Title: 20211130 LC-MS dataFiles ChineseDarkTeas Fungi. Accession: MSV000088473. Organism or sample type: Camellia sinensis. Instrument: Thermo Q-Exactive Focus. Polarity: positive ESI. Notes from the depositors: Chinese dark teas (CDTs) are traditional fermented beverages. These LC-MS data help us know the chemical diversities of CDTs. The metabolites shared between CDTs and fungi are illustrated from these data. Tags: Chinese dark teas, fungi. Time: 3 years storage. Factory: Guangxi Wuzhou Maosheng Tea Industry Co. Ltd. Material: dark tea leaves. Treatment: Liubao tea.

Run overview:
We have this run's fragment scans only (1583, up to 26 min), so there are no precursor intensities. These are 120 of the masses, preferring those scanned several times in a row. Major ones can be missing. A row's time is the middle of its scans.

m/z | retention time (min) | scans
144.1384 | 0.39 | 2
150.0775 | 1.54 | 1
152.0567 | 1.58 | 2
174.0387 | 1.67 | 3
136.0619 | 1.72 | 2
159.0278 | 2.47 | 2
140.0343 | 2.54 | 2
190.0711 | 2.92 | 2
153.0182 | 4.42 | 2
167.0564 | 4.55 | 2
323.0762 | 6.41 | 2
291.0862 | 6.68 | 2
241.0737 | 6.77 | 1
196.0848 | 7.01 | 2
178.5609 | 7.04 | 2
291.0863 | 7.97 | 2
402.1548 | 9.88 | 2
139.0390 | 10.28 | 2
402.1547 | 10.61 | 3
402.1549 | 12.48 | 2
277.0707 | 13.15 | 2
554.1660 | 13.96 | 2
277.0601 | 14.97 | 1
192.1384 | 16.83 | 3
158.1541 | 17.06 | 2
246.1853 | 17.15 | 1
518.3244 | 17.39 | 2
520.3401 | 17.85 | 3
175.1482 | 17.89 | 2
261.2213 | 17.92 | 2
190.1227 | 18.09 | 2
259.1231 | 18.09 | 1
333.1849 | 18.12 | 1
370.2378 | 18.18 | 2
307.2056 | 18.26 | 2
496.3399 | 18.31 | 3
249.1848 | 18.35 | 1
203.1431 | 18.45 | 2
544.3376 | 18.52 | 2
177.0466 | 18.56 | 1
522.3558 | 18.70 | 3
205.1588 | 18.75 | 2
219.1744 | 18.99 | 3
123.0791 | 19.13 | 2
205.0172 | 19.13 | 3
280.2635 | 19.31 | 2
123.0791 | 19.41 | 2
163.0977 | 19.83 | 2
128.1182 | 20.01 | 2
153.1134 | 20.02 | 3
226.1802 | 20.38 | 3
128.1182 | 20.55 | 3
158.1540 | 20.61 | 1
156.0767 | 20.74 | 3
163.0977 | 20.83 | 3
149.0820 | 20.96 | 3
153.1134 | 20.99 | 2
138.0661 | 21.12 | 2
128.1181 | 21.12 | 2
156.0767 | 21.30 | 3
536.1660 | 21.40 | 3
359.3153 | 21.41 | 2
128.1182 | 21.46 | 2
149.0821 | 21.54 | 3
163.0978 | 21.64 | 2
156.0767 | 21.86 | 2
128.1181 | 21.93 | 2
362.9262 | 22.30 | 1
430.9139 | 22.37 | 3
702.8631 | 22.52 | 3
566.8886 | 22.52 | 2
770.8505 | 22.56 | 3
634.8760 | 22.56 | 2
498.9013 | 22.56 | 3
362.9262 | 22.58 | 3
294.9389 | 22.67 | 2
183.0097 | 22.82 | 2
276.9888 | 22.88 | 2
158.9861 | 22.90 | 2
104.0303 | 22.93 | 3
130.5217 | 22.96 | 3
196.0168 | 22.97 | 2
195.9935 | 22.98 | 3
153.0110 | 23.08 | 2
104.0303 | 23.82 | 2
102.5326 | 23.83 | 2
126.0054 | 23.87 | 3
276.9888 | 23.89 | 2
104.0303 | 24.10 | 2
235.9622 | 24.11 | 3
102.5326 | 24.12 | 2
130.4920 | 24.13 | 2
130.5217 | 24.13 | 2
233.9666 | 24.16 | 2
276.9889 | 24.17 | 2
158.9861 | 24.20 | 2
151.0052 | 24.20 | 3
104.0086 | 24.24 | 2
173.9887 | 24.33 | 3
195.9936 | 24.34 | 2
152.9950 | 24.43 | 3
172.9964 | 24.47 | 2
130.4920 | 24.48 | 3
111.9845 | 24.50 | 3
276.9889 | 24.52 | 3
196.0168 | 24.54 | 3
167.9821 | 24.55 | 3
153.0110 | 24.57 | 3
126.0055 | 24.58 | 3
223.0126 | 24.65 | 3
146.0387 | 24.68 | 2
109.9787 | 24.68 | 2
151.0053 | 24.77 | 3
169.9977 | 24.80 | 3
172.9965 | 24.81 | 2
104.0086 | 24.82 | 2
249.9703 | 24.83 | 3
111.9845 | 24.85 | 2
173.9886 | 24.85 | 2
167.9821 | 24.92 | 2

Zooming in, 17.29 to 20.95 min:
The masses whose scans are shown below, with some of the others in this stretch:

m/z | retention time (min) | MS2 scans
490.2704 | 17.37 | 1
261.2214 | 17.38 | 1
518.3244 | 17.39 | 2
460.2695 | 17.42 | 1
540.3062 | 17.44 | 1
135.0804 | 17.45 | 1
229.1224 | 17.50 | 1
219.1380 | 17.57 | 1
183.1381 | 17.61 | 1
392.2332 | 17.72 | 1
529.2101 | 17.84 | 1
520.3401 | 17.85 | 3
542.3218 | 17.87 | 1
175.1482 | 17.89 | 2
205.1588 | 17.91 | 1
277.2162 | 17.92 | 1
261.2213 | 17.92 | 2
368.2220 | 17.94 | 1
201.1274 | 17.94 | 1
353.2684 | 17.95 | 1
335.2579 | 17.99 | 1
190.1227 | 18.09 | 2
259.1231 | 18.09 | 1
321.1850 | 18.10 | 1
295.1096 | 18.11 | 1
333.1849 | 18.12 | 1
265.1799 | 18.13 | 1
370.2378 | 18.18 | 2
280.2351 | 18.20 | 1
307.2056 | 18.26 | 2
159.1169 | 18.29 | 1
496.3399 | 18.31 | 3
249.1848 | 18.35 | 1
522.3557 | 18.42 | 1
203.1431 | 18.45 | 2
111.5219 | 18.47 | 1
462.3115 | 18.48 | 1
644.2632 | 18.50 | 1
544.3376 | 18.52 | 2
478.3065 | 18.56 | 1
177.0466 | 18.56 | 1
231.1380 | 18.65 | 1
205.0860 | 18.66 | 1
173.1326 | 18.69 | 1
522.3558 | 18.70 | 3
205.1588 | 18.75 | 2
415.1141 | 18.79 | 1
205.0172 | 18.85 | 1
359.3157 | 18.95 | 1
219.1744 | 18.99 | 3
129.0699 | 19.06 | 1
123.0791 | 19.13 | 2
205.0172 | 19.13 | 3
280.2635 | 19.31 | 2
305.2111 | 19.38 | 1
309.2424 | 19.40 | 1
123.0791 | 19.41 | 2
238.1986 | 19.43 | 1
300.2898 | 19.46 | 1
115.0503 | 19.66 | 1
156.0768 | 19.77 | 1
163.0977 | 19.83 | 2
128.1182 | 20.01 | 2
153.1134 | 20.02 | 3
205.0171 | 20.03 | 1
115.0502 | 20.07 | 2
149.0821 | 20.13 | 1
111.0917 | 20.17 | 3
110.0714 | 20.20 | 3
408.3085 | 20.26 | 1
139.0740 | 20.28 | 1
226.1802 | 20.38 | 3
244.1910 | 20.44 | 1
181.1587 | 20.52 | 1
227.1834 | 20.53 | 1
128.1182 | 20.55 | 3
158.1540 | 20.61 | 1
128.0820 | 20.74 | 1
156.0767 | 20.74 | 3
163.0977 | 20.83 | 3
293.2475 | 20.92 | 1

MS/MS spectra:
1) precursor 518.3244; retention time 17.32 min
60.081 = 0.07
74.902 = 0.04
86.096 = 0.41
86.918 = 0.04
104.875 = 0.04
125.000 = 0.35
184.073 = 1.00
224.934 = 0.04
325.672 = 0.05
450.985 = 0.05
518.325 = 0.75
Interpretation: Likely formula C26H48NO7P ([M+H]+, ion C26H49NO7P+). Likely class: Glycerophospholipids.
Peak formulas, by exact mass:
518.325 C26H49NO7P+ (precursor)
184.073 C5H15NO4P+
125.000 C2H6O4P+
86.096 C5H12N+
60.081 C3H10N+

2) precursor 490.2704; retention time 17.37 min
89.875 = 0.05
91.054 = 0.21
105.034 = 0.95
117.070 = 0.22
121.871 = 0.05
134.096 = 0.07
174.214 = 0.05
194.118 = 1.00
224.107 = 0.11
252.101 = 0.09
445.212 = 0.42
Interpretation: Ion formula probably C29H36N3O4+.
Peak formulas, by exact mass:
445.212 C27H29N2O4+ loss of C2H7N
252.101 C16H14NO2+
224.107 C15H14NO+
194.118 C11H16NO2+
134.096 C9H12N+
117.070 C9H9+
105.034 C7H5O+
91.054 C7H7+

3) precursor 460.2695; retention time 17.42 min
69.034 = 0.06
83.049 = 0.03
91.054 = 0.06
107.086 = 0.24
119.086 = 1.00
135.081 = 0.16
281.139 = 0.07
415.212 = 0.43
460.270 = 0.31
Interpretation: Ion formula probably C26H38NO6+. A better scan would help confirm this.
Peak formulas, by exact mass:
460.270 C26H38NO6+ (precursor)
415.212 C24H31O6+ loss of C2H7N
281.139 C15H21O5+
135.081 C9H11O+
119.086 C9H11+
107.086 C8H11+
91.054 C7H7+
69.034 C4H5O+

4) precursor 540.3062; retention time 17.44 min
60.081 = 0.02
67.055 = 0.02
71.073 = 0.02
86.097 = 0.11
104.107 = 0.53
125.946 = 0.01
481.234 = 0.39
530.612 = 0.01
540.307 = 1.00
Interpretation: Comes out with scan 1, and the two masses fit one molecule, C26H48NO7P, as [M+H]+ there and [M+Na]+ here. So this ion is probably C26H48NNaO7P+.
Peak formulas, by exact mass:
540.307 C26H48NNaO7P+ (precursor)
481.234 C23H39NaO7P+ loss of C3H9N
104.107 C5H14NO+
86.097 C5H12N+
60.081 C3H10N+

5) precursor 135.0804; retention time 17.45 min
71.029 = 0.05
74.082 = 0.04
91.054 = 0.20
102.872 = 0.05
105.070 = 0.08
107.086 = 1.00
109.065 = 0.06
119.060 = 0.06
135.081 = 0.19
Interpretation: Likely formula C9H10O ([M+H]+, ion C9H11O+). Likely class: Benzene and substituted derivatives.
Candidates for C9H10O [M+H]+, with the chance of each:
3,4-Dimethylbenzaldehyde, Cc1ccc(C=O)cc1C, p=15%
2,4-Dimethylbenzaldehyde, Cc1ccc(C=O)c(C)c1, p=7%
3,5-Dimethylbenzaldehyde, Cc1cc(C)cc(C=O)c1, p=4%
other, p=74%
Peak formulas, by exact mass:
135.081 C9H11O+ (precursor)
109.065 C7H9O+ loss of C2H2
107.086 C8H11+ loss of CO
105.070 C8H9+ loss of CH2O
91.054 C7H7+ loss of C2H4O

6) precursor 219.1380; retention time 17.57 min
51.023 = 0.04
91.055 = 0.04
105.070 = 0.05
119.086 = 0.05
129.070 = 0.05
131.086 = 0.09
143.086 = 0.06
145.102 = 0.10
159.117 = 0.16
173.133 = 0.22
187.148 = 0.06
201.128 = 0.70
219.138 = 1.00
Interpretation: Tentatively Pterosin B, Cc1cc2c(c(C)c1CCO)C(=O)C(C)C2 or a related isomer (C14H18O2, [M+H]+).
Candidates for C14H18O2 [M+H]+, with the chance of each:
Pterosin B, Cc1cc2c(c(C)c1CCO)C(=O)C(C)C2, p=45%
5-ethyl-3-hydroxy-3,8-dimethyl-1,2-dihydroazulen-6-one, CCc1cc2c(c(C)cc1=O)CCC2(C)O, p=3%
other, p=52%
Peak formulas, by exact mass:
219.138 C14H19O2+ (precursor)
201.128 C14H17O+ loss of H2O
173.133 C13H17+ loss of CH2O2
159.117 C12H15+ loss of C2H4O2
145.102 C11H13+ loss of C3H6O2
143.086 C11H11+ loss of C3H8O2
131.086 C10H11+ loss of C4H8O2
129.070 C10H9+ loss of C4H10O2
119.086 C9H11+
105.070 C8H9+
91.055 C7H7+
51.023 C4H3+

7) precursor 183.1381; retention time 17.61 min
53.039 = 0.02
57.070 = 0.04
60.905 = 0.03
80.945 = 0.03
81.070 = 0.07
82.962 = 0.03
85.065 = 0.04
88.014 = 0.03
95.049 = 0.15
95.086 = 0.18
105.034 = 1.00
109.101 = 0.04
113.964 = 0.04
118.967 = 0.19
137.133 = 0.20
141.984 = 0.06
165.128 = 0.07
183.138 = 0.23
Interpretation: Ion formula probably C11H19O2+. Much of the strong signal is not assigned to this ion.

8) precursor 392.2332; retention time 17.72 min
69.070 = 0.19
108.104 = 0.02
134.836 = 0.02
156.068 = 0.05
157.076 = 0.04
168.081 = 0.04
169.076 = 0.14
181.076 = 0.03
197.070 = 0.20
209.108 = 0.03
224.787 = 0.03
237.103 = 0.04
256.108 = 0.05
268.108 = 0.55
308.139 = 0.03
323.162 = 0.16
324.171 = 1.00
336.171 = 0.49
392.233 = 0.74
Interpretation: Likely formula C24H29N3O2 ([M+H]+, ion C24H30N3O2+).
Candidates for C24H29N3O2 [M+H]+, with the chance of each:
isoechinulin A, C=CC(C)(C)c1[nH]c2ccc(CC=C(C)C)cc2c1C=C1NC(=O)C(C)NC1=O, p=20%
Neoechinulin D, C=CC(C)(C)c1[nH]c2cc(CC=C(C)C)ccc2c1C=C1N=C(O)C(C)N=C1O, p=14%
variecolorin G, C=CC(C)(C)c1[nH]c2c(CC=C(C)C)cccc2c1C=C1N=C(O)C(C)N=C1O, p=3%
other, p=63%
Peak formulas, by exact mass:
392.233 C24H30N3O2+ (precursor)
336.171 C20H22N3O2+ loss of C4H8
324.171 C19H22N3O2+ loss of C5H8
268.108 C15H14N3O2+
256.108 C14H14N3O2+
169.076 C11H9N2+
168.081 C12H10N+
69.070 C5H9+

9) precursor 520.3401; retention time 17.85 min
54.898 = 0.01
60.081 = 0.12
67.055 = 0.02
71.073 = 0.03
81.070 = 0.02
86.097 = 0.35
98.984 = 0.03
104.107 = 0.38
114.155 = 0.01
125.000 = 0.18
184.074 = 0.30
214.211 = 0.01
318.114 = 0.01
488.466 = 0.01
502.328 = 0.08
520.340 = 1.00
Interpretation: [M+H]+ of LPC 18:2, C26H50NO7P (rule-based lipid annotation).
Peak formulas, by exact mass:
520.340 C26H51NO7P+ (precursor)
184.074 C5H15NO4P+
125.000 C2H6O4P+
104.107 C5H14NO+
98.984 H4O4P+
86.097 C5H12N+
81.070 C6H9+
67.055 C5H7+
60.081 C3H10N+

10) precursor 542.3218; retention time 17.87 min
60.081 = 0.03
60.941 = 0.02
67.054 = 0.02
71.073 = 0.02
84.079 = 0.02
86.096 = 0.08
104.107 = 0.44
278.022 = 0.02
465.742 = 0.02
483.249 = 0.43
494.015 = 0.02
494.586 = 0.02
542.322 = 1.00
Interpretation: Appears at about the same time as scan 9, and the two masses fit one molecule, C26H50NO7P, as [M+H]+ there and [M+Na]+ here. That would make the ion C26H50NNaO7P+.
Peak formulas, by exact mass:
542.322 C26H50NNaO7P+ (precursor)
483.249 C23H41NaO7P+ loss of C3H9N
104.107 C5H14NO+
86.096 C5H12N+
67.054 C5H7+
60.081 C3H10N+

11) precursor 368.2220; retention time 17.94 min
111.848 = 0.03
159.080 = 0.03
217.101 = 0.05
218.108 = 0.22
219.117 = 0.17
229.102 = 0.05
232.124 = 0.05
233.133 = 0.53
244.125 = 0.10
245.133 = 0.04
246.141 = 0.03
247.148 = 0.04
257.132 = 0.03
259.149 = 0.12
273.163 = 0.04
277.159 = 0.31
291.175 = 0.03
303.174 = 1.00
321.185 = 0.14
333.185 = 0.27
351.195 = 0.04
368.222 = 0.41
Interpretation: Ion formula probably C23H30NO3+.
Peak formulas, by exact mass:
368.222 C23H30NO3+ (precursor)
333.185 C23H25O2+ loss of H2O + NH3
321.185 C22H25O2+ loss of CH5NO
303.174 C22H23O+
277.159 C20H21O+ loss of C3H9NO2
259.149 C20H19+
233.133 C18H17+
219.117 C17H15+

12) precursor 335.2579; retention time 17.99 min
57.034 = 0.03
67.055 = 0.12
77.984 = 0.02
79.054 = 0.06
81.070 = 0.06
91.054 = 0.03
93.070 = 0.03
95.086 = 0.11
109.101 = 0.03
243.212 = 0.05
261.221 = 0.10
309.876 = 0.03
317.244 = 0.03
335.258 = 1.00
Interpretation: Tentatively the lipid MG 18:3 (C21H36O4, [M+H-H2O]+).
Peak formulas, by exact mass:
335.258 C21H35O3+ (precursor)
243.212 C18H27+ loss of C3H8O3
109.101 C8H13+
95.086 C7H11+
93.070 C7H9+
91.054 C7H7+
81.070 C6H9+
79.054 C6H7+
67.055 C5H7+
57.034 C3H5O+

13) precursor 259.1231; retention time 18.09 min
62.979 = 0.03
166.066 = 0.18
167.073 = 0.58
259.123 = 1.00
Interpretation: Likely formula C18H14N2 ([M+H]+, ion C18H15N2+).
Candidates for C18H14N2 [M+H]+, with the chance of each:
2-(9H-carbazol-4-yl)aniline, Nc1ccccc1-c1cccc2[nH]c3ccccc3c12, p=7%
4-carbazol-9-ylaniline, Nc1ccc(-n2c3ccccc3c3ccccc32)cc1, p=5%
other, p=88%
Peak formulas, by exact mass:
259.123 C18H15N2+ (precursor)
167.073 C12H9N+•
166.066 C12H8N+ loss of C6H7N

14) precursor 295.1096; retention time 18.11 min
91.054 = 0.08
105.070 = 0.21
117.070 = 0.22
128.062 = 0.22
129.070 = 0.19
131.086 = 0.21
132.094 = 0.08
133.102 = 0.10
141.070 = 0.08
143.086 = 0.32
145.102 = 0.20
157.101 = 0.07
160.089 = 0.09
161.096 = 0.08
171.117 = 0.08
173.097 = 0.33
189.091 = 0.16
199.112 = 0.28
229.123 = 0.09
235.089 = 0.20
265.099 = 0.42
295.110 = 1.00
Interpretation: Ion formula probably C16H20ClO3+.
Peak formulas, by exact mass:
295.110 C16H20ClO3+ (precursor)
265.099 C15H18ClO2+ loss of CH2O
235.089 C14H16ClO+ loss of C2H4O2
229.123 C15H17O2+ loss of CH3ClO
199.112 C14H15O+ loss of C2H5ClO2
189.091 C12H13O2+
173.097 C12H13O+
171.117 C13H15+
161.096 C11H13O+
160.089 C11H12O+•
157.101 C12H13+
145.102 C11H13+
143.086 C11H11+
141.070 C11H9+
133.102 C10H13+
132.094 C10H12+•
131.086 C10H11+
129.070 C10H9+
128.062 C10H8+•
117.070 C9H9+
105.070 C8H9+
91.054 C7H7+

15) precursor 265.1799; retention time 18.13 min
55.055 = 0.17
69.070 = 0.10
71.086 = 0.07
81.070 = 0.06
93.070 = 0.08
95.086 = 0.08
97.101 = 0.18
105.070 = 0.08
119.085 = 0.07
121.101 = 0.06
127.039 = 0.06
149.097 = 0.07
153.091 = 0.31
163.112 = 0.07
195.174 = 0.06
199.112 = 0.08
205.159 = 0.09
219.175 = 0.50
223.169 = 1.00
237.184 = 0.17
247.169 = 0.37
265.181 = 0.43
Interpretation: Ion formula C16H25O3+; adduct and structure open.
Peak formulas, by exact mass:
265.181 C16H25O3+ (precursor)
247.169 C16H23O2+ loss of H2O
237.184 C15H25O2+ loss of CO
223.169 C14H23O2+ loss of C2H2O
219.175 C15H23O+ loss of CH2O2
205.159 C14H21O+ loss of C2H4O2
199.112 C14H15O+
195.174 C13H23O+ loss of C3H2O2
163.112 C11H15O+
153.091 C9H13O2+
149.097 C10H13O+
127.039 C6H7O3+
121.101 C9H13+
119.085 C9H11+
105.070 C8H9+
97.101 C7H13+
95.086 C7H11+
93.070 C7H9+
81.070 C6H9+
71.086 C5H11+
69.070 C5H9+
55.055 C4H7+

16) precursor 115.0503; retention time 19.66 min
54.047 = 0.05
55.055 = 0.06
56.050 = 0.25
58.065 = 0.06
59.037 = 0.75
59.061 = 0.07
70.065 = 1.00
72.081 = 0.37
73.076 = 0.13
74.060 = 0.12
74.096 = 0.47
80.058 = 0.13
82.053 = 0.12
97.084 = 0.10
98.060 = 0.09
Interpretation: Ion formula probably C4H7N2O2+.

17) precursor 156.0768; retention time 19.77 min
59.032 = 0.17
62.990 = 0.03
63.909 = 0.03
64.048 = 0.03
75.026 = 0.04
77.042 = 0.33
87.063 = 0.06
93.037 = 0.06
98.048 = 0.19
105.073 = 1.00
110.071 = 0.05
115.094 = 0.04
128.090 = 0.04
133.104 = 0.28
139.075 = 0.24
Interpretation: Ion formula probably C6H10N3O2+. A better scan would help confirm this. Much of the strong signal is not assigned to this ion.

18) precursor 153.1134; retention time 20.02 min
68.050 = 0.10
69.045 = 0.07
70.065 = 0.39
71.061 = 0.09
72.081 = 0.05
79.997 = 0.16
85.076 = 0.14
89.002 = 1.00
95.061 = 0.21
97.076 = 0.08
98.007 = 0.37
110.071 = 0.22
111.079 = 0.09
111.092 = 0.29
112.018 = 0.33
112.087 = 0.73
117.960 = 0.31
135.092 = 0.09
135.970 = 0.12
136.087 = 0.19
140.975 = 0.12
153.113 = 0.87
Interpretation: Ion formula C7H13N4+; adduct and structure open.

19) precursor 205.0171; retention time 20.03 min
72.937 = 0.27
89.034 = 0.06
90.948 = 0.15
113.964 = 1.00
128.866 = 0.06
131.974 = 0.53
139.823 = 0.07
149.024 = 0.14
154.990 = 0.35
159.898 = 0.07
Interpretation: Reads as inorganic or metal-containing ion.

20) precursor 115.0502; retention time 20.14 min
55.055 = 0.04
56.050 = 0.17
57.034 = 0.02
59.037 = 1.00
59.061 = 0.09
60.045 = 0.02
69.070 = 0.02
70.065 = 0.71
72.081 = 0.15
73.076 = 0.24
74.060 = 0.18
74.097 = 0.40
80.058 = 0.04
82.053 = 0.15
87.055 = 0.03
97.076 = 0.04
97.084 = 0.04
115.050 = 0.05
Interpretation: Ion formula probably C4H7N2O2+.

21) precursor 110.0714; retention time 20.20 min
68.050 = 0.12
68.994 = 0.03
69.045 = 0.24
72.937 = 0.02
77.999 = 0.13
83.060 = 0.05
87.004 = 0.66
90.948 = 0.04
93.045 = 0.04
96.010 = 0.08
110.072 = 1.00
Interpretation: Ion formula probably C5H8N3+.

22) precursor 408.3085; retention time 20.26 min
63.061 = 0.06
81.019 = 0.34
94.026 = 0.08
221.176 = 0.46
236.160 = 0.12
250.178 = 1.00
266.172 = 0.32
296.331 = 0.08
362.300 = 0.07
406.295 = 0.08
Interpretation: Formula candidates: C22H43NNaO4+, score 0.13. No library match.

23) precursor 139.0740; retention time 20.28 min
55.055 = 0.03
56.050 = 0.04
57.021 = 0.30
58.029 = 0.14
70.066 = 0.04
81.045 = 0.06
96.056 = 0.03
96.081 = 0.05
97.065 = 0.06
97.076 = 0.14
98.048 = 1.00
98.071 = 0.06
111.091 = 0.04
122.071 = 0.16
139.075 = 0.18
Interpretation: Low-mass fragments fit 122.071 C6H8N3+, 98.071 C4H8N3+, 97.076 C5H9N2+, 97.065 C6H9O+, 81.045 C4H5N2+. Formula: undetermined. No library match.

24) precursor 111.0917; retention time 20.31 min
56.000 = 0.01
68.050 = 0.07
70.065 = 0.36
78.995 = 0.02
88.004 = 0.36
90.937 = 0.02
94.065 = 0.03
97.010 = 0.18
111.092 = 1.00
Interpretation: Ion formula C6H11N2+; adduct and structure open.

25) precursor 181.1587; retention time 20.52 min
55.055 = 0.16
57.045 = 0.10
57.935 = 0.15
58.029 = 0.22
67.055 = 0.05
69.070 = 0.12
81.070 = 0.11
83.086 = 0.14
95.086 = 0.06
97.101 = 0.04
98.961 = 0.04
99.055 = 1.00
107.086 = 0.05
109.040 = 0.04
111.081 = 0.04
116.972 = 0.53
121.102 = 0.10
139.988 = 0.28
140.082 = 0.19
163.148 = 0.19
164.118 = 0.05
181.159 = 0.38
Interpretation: Ion formula C12H21O+; adduct and structure open. Much of the strong signal is not assigned to this ion.

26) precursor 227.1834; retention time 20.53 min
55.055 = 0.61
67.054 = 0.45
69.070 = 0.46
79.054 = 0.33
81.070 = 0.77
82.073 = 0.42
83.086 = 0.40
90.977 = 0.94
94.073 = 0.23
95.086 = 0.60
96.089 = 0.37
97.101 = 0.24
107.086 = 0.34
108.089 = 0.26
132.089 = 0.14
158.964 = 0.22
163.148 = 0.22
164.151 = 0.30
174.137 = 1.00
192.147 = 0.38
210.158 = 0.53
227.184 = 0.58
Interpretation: Ion formula C13H24NO2+; adduct and structure open. The selected precursor is its M+1 isotope peak.

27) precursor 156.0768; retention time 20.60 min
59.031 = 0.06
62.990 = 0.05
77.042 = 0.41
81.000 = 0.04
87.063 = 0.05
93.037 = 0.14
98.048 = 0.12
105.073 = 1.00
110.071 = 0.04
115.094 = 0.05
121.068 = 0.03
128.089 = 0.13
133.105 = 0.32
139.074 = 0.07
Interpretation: Ion formula probably C6H10N3O2+. A better scan would help confirm this. Much of the strong signal is not assigned to this ion.

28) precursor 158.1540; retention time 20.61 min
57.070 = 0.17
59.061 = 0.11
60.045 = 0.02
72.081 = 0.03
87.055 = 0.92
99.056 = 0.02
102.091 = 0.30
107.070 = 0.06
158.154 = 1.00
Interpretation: Likely formula C9H19NO ([M+H]+, ion C9H20NO+).

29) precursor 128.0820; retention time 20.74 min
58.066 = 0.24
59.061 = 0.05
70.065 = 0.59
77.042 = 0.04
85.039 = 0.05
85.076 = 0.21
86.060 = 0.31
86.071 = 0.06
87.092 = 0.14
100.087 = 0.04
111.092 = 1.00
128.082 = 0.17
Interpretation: Ion formula probably C5H10N3O+.
Peak formulas, by exact mass:
128.082 C5H10N3O+ (precursor)
86.071 C3H8N3+ loss of C2H2O
86.060 C4H8NO+ loss of CH2N2
85.076 C4H9N2+ loss of HNCO
85.039 C3H5N2O+ loss of C2H5N
70.065 C4H8N+ loss of CH2N2O
59.061 C2H7N2+ loss of C3H3NO
58.066 C3H8N+ loss of C2H2N2O

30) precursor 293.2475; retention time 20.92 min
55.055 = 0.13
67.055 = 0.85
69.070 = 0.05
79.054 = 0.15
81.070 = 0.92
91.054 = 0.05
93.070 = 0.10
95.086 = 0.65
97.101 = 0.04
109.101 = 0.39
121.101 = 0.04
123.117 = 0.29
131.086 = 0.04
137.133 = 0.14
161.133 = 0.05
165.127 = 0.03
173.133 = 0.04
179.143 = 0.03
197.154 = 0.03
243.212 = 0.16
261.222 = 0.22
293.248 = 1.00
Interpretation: Probably FA 18:3 methyl ester, C19H32O2, as [M+H]+.
Peak formulas, by exact mass:
293.248 C19H33O2+ (precursor)
261.222 C18H29O+ loss of CH4O
243.212 C18H27+
161.133 C12H17+
137.133 C10H17+
131.086 C10H11+
123.117 C9H15+
121.101 C9H13+
109.101 C8H13+
95.086 C7H11+
93.070 C7H9+
91.054 C7H7+
81.070 C6H9+
79.054 C6H7+
69.070 C5H9+
67.055 C5H7+
55.055 C4H7+

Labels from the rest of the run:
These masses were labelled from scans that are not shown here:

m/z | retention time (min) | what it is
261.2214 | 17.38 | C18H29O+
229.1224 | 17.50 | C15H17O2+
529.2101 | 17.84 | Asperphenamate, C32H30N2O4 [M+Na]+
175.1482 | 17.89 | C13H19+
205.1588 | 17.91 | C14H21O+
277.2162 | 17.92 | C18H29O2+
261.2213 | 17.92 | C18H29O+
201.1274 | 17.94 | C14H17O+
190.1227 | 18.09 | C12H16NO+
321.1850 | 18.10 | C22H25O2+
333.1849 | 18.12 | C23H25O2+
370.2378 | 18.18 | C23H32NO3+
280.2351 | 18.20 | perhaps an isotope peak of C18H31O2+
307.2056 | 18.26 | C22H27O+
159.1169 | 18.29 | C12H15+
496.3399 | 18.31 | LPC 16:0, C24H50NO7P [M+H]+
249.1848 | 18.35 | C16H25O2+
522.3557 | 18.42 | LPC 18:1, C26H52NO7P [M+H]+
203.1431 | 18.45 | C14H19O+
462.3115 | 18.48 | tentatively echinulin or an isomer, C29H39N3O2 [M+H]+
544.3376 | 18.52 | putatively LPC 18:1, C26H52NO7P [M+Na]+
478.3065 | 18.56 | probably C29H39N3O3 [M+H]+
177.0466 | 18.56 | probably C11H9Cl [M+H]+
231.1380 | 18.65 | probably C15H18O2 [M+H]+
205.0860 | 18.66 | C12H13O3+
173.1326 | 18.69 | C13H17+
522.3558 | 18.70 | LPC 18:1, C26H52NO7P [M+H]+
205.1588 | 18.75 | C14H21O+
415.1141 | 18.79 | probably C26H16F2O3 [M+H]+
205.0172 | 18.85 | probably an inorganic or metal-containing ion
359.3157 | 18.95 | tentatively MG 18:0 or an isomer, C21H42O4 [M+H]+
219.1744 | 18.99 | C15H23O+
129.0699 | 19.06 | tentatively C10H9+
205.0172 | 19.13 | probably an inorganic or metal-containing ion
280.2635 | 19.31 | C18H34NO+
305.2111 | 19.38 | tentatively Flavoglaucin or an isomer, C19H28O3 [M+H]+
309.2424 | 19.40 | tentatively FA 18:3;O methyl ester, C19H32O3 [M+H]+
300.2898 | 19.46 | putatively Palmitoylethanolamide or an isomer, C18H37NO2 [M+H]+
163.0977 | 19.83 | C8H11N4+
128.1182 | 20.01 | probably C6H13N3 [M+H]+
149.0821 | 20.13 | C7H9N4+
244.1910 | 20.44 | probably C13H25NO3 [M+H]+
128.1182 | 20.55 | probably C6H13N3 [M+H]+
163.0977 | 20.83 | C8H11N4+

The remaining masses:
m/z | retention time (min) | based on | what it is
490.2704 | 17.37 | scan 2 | tentatively C29H36N3O4+
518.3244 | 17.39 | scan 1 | probably C26H48NO7P [M+H]+
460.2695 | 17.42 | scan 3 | tentatively C26H38NO6+
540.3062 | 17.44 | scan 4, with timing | probably [M+Na]+ of the molecule that gives 518.3244 (C26H48NO7P)
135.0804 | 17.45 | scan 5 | probably C9H10O [M+H]+
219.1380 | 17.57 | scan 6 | tentatively Pterosin B or an isomer, C14H18O2 [M+H]+
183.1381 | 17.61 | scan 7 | tentatively C11H19O2+ (the spectrum may be mixed)
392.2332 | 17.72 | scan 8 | probably C24H29N3O2 [M+H]+
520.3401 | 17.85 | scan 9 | LPC 18:2, C26H50NO7P [M+H]+
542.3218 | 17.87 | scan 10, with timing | probably [M+Na]+ of the molecule that gives 520.3401 (LPC 18:2)
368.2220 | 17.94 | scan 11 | tentatively C23H30NO3+
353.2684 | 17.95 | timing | probably [M+H]+ of the molecule that gives 335.2579 (tentatively MG 18:3)
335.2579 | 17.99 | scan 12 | tentatively MG 18:3, C21H36O4 [M+H-H2O]+
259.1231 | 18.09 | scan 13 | probably C18H14N2 [M+H]+
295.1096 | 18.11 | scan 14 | tentatively C16H20ClO3+
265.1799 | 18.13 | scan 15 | C16H25O3+
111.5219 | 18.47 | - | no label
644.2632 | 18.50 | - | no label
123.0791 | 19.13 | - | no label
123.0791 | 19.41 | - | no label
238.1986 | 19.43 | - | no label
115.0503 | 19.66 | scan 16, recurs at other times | tentatively C4H7N2O2+ (perhaps background, or a peak's tail)
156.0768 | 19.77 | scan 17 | tentatively C6H10N3O2+ (the spectrum may be mixed)
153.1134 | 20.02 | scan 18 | probably C7H13N4+
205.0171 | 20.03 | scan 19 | probably an inorganic or metal-containing ion
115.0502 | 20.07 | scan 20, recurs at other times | tentatively C4H7N2O2+ (perhaps background, or a peak's tail)
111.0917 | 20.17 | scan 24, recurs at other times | probably C6H11N2+ (perhaps background, or a peak's tail)
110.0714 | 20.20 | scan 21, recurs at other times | tentatively C5H8N3+ (perhaps background, or a peak's tail)
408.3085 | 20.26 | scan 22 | no label
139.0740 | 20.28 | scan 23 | no label
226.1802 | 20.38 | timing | probably [M+H-H2O]+ of the molecule that gives 244.1910 (C13H25NO3)
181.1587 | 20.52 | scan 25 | probably C12H21O+ (the spectrum may be mixed)
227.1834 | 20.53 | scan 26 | perhaps an isotope peak of C13H24NO2+
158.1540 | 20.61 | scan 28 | probably C9H19NO [M+H]+
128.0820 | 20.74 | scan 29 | tentatively C5H10N3O+
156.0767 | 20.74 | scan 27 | tentatively C6H10N3O2+ (the spectrum may be mixed)
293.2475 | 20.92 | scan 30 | likely FA 18:3 methyl ester, C19H32O2 [M+H]+

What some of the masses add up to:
- At 17.39 min, 2 masses probably come from one molecule, C26H48NO7P: 518.3244 [M+H]+ and 540.3062 [M+Na]+.
- At 17.85 min, 2 masses probably come from one molecule, LPC 18:2 (C26H50NO7P): 520.3401 [M+H]+ and 542.3218 [M+Na]+.
- At 17.99 min, 2 masses probably come from one molecule, tentatively MG 18:3 (C21H36O4): 335.2579 [M+H-H2O]+ and 353.2684 [M+H]+.
- At 20.44 min, 2 masses probably come from one molecule, C13H25NO3: 244.1910 [M+H]+ and 226.1802 [M+H-H2O]+.